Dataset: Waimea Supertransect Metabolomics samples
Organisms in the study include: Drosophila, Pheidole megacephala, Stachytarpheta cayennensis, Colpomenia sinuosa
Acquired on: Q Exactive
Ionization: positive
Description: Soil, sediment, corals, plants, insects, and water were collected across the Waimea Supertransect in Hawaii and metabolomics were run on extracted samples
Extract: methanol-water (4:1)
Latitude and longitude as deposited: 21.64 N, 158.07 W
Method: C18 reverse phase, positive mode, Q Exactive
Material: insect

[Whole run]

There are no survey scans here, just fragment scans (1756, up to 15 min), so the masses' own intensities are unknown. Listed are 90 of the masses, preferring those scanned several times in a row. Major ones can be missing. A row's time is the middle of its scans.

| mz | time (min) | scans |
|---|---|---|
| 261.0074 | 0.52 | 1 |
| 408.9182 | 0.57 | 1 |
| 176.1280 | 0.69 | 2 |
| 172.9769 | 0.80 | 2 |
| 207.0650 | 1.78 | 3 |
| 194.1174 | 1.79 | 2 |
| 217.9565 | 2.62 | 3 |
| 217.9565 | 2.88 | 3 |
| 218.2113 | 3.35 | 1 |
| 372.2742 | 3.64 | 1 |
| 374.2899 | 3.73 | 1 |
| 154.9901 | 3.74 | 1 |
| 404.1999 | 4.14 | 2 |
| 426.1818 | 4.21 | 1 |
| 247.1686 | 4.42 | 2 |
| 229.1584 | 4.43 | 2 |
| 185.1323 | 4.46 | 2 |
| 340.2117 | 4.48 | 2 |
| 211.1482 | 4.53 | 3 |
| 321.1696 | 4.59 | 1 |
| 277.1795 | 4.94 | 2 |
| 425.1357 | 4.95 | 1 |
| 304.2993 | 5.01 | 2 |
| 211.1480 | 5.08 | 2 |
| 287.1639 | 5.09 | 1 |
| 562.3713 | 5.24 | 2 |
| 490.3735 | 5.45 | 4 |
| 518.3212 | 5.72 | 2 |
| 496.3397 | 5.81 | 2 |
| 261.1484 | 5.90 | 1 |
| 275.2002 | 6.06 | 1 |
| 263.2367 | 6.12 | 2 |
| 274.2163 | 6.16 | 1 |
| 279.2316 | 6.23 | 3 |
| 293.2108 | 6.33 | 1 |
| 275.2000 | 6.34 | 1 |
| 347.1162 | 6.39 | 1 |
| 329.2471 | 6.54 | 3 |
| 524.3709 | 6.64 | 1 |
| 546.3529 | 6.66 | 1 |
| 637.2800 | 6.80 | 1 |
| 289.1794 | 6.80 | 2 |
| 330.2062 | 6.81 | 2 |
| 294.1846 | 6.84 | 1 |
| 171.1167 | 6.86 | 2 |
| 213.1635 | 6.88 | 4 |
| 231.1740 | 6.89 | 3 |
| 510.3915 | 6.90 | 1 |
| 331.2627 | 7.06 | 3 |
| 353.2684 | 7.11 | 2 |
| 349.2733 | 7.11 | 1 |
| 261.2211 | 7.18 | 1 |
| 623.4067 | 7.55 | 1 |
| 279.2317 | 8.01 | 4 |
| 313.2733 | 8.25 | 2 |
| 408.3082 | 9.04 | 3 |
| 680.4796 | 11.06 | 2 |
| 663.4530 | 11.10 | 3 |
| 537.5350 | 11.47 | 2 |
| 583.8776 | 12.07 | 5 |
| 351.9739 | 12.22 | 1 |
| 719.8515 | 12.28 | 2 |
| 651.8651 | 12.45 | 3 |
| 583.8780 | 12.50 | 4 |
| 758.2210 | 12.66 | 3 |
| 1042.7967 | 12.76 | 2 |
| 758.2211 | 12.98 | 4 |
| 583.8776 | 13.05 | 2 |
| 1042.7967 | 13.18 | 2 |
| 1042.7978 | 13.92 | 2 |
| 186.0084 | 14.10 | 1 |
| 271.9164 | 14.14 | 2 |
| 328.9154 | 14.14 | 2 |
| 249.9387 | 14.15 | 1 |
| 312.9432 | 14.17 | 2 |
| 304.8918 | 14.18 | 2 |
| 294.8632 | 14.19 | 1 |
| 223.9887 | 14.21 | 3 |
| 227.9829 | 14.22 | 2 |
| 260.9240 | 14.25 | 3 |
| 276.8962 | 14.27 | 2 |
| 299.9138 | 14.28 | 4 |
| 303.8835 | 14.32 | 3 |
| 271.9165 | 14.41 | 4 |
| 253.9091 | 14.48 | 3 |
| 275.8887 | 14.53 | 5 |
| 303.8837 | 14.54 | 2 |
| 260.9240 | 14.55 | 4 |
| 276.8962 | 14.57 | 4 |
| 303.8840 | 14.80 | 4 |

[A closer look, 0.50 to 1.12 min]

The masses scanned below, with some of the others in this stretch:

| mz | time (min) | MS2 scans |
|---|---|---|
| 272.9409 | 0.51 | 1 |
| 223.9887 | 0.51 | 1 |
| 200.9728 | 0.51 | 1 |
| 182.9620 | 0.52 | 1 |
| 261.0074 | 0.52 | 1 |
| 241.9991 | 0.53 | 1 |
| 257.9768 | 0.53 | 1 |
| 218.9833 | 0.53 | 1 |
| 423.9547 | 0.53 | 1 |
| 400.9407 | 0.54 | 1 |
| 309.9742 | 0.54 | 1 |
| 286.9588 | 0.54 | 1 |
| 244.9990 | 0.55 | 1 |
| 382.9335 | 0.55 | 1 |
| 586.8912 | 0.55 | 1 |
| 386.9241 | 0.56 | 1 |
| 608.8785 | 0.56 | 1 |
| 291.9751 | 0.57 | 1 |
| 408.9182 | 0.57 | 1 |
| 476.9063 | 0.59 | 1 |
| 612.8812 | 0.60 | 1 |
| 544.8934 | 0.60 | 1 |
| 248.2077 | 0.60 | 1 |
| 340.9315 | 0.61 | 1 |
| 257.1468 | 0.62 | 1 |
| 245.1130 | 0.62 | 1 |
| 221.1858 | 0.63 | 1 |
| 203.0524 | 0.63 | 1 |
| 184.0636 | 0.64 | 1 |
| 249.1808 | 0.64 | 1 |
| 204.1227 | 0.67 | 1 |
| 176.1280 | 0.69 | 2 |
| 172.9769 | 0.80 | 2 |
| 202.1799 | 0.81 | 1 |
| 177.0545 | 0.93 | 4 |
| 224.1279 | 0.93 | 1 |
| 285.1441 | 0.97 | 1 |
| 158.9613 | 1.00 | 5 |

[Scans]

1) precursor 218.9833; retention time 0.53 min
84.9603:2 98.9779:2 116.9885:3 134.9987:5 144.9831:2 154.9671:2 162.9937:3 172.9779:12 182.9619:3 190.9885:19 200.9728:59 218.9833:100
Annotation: Reads as inorganic or metal-containing ion. This scan alone may not settle the call.

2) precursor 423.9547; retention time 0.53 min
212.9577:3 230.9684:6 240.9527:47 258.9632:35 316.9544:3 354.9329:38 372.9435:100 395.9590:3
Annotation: Reads as inorganic or metal-containing ion.

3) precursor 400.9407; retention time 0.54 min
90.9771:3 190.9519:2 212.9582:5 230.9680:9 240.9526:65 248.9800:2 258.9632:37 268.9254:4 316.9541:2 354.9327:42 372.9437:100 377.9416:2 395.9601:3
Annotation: Reads as inorganic or metal-containing ion.

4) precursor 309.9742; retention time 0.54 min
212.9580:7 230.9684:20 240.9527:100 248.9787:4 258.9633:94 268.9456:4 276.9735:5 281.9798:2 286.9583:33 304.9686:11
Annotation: Reads as inorganic or metal-containing ion.

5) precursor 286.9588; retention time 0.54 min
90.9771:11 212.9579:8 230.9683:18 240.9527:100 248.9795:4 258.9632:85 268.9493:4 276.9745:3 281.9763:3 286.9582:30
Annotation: Reads as inorganic or metal-containing ion.

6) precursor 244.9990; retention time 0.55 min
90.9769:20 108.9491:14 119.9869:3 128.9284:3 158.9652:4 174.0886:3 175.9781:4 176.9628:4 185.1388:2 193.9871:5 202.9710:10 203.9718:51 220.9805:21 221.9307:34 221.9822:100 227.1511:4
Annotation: Reads as inorganic or metal-containing ion.

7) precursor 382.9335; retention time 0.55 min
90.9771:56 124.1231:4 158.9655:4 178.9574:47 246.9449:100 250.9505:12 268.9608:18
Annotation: Reads as inorganic or metal-containing ion.

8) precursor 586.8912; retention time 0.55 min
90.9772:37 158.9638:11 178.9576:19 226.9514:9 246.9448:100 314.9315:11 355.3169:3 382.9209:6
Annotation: Reads as inorganic or metal-containing ion.

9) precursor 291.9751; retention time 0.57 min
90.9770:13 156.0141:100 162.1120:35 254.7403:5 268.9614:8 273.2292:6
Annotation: Reads as inorganic or metal-containing ion. This scan alone may not settle the call.

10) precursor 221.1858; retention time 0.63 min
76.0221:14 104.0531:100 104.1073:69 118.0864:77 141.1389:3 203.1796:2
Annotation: Low-mass fragments fit 118.0864 C5H12NO2+, 104.1073 C5H14NO+.

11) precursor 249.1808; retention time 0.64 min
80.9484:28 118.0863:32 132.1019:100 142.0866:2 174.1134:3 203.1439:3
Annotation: C11H25N2O4+; most likely C11H24N2O4 as [M+H]+. No structure assigned.
Peaks:
118.0863 C5H12NO2+
132.1019 C6H14NO2+

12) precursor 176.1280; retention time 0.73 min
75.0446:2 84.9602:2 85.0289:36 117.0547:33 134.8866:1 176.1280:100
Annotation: Ion formula C8H18NO3+; adduct and structure open.
Peaks:
75.0446 C3H7O2+
85.0289 C4H5O2+
117.0547 C5H9O3+ (C3H9N lost)
176.1280 C8H18NO3+ precursor
Ranked candidates for C8H18NO3 [M]+:
[(2R)-2-hydroxy-4-methoxy-4-oxobutyl]-trimethylazanium, COC(=O)CC(O)C[N+](C)(C)C 0.10
(3-carboxy-2-methoxypropyl)-trimethylazanium, COC(CC(=O)O)C[N+](C)(C)C 0.03
not listed 0.87

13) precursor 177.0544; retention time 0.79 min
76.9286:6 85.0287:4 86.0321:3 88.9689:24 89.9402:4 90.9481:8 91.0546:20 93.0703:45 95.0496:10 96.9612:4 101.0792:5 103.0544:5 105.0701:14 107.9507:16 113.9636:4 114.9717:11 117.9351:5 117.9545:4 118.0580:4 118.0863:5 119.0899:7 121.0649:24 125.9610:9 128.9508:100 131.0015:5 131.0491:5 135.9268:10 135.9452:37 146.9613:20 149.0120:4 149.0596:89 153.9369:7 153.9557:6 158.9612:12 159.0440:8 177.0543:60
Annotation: Ion formula probably C10H9O3+.

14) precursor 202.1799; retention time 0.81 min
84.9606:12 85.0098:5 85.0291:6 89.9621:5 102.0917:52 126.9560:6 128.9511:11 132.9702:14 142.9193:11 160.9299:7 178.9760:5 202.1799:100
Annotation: C11H24NO2+; most likely C11H23NO2 as [M+H]+. No structure assigned.

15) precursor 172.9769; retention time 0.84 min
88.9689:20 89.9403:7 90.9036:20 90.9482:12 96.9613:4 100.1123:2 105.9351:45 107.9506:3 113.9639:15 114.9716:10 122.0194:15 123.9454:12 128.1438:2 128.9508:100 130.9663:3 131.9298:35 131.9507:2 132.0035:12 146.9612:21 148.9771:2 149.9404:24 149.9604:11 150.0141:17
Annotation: Reads as inorganic or metal-containing ion.

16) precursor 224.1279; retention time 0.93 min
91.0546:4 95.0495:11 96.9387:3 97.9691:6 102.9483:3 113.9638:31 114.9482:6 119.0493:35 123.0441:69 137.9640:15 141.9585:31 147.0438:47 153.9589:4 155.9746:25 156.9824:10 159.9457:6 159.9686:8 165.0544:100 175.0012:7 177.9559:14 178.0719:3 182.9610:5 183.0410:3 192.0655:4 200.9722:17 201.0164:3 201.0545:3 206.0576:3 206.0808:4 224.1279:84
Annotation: Ion formula C12H18NO3+; adduct and structure open.
Peaks:
91.0546 C7H7+
95.0495 C6H7O+
119.0493 C8H7O+
123.0441 C7H7O2+
147.0438 C9H7O2+
165.0544 C9H9O3+ (C3H9N lost)
224.1279 C12H18NO3+ precursor

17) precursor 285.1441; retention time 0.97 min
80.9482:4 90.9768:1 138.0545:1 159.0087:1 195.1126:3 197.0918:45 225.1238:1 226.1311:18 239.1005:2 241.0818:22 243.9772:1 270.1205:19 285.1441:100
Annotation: Level 2: Palythene | C13H20N2O5 | [M+H]+ | OCC1(O)CC(=NCC(=O)O)C(OC)=C(NC=CC)C1 The isomer CCC=NC1=C(OC)C(=NCC(=O)O)CC(O)(CO)C1 fits about as well.
Peaks:
138.0545 C7H8NO2+
195.1126 C10H15N2O2+ (C3H6O3 lost)
197.0918 C9H13N2O3+ (C4H8O2 lost)
226.1311 C11H18N2O3+•
241.0818 C10H13N2O5+ (C3H8 lost)
270.1205 C12H18N2O5+•
285.1441 C13H21N2O5+ precursor

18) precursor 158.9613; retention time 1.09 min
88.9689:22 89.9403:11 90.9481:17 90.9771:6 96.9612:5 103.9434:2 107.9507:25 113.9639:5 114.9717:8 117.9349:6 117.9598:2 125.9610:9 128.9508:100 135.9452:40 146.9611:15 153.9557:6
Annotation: Reads as salt cluster ion.

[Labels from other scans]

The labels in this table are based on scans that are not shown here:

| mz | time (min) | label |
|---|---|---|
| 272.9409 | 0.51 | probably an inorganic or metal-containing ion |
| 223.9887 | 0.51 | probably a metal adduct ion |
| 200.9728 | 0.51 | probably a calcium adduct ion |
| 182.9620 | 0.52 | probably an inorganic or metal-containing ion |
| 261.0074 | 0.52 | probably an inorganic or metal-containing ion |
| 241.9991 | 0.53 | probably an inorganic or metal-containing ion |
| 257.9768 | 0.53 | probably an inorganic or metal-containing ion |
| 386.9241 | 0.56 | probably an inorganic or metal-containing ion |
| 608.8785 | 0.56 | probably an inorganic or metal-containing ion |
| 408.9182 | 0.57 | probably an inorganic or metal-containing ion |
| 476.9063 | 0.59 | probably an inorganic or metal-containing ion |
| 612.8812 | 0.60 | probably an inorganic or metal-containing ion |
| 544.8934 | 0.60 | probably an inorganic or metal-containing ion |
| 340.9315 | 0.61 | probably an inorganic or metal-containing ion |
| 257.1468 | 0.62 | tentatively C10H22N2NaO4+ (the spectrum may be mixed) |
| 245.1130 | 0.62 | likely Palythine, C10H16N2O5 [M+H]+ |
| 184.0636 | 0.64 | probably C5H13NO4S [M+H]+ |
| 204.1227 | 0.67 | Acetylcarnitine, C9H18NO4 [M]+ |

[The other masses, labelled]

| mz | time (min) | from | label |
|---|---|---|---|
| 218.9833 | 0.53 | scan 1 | probably an inorganic or metal-containing ion |
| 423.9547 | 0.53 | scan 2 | probably an inorganic or metal-containing ion |
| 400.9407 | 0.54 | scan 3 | probably an inorganic or metal-containing ion |
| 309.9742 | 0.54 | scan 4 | probably an inorganic or metal-containing ion |
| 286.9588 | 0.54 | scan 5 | probably an inorganic or metal-containing ion |
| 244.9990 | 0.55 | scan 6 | probably an inorganic or metal-containing ion |
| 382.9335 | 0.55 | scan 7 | probably an inorganic or metal-containing ion |
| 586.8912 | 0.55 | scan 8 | probably an inorganic or metal-containing ion |
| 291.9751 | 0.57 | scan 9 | probably an inorganic or metal-containing ion |
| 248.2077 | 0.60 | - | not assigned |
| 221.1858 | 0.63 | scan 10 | not assigned |
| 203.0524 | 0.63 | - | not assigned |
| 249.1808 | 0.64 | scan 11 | probably C11H24N2O4 [M+H]+ |
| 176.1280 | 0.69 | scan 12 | C8H18NO3+ |
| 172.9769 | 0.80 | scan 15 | probably an inorganic or metal-containing ion |
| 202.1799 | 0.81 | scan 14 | probably C11H23NO2 [M+H]+ |
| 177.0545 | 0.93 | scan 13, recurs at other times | tentatively C10H9O3+ (perhaps background, or a peak's tail) |
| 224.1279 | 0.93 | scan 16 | C12H18NO3+ |
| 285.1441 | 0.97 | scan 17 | putatively Palythene or an isomer, C13H20N2O5 [M+H]+ |
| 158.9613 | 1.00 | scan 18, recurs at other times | probably a salt cluster ion (perhaps background, or a peak's tail) |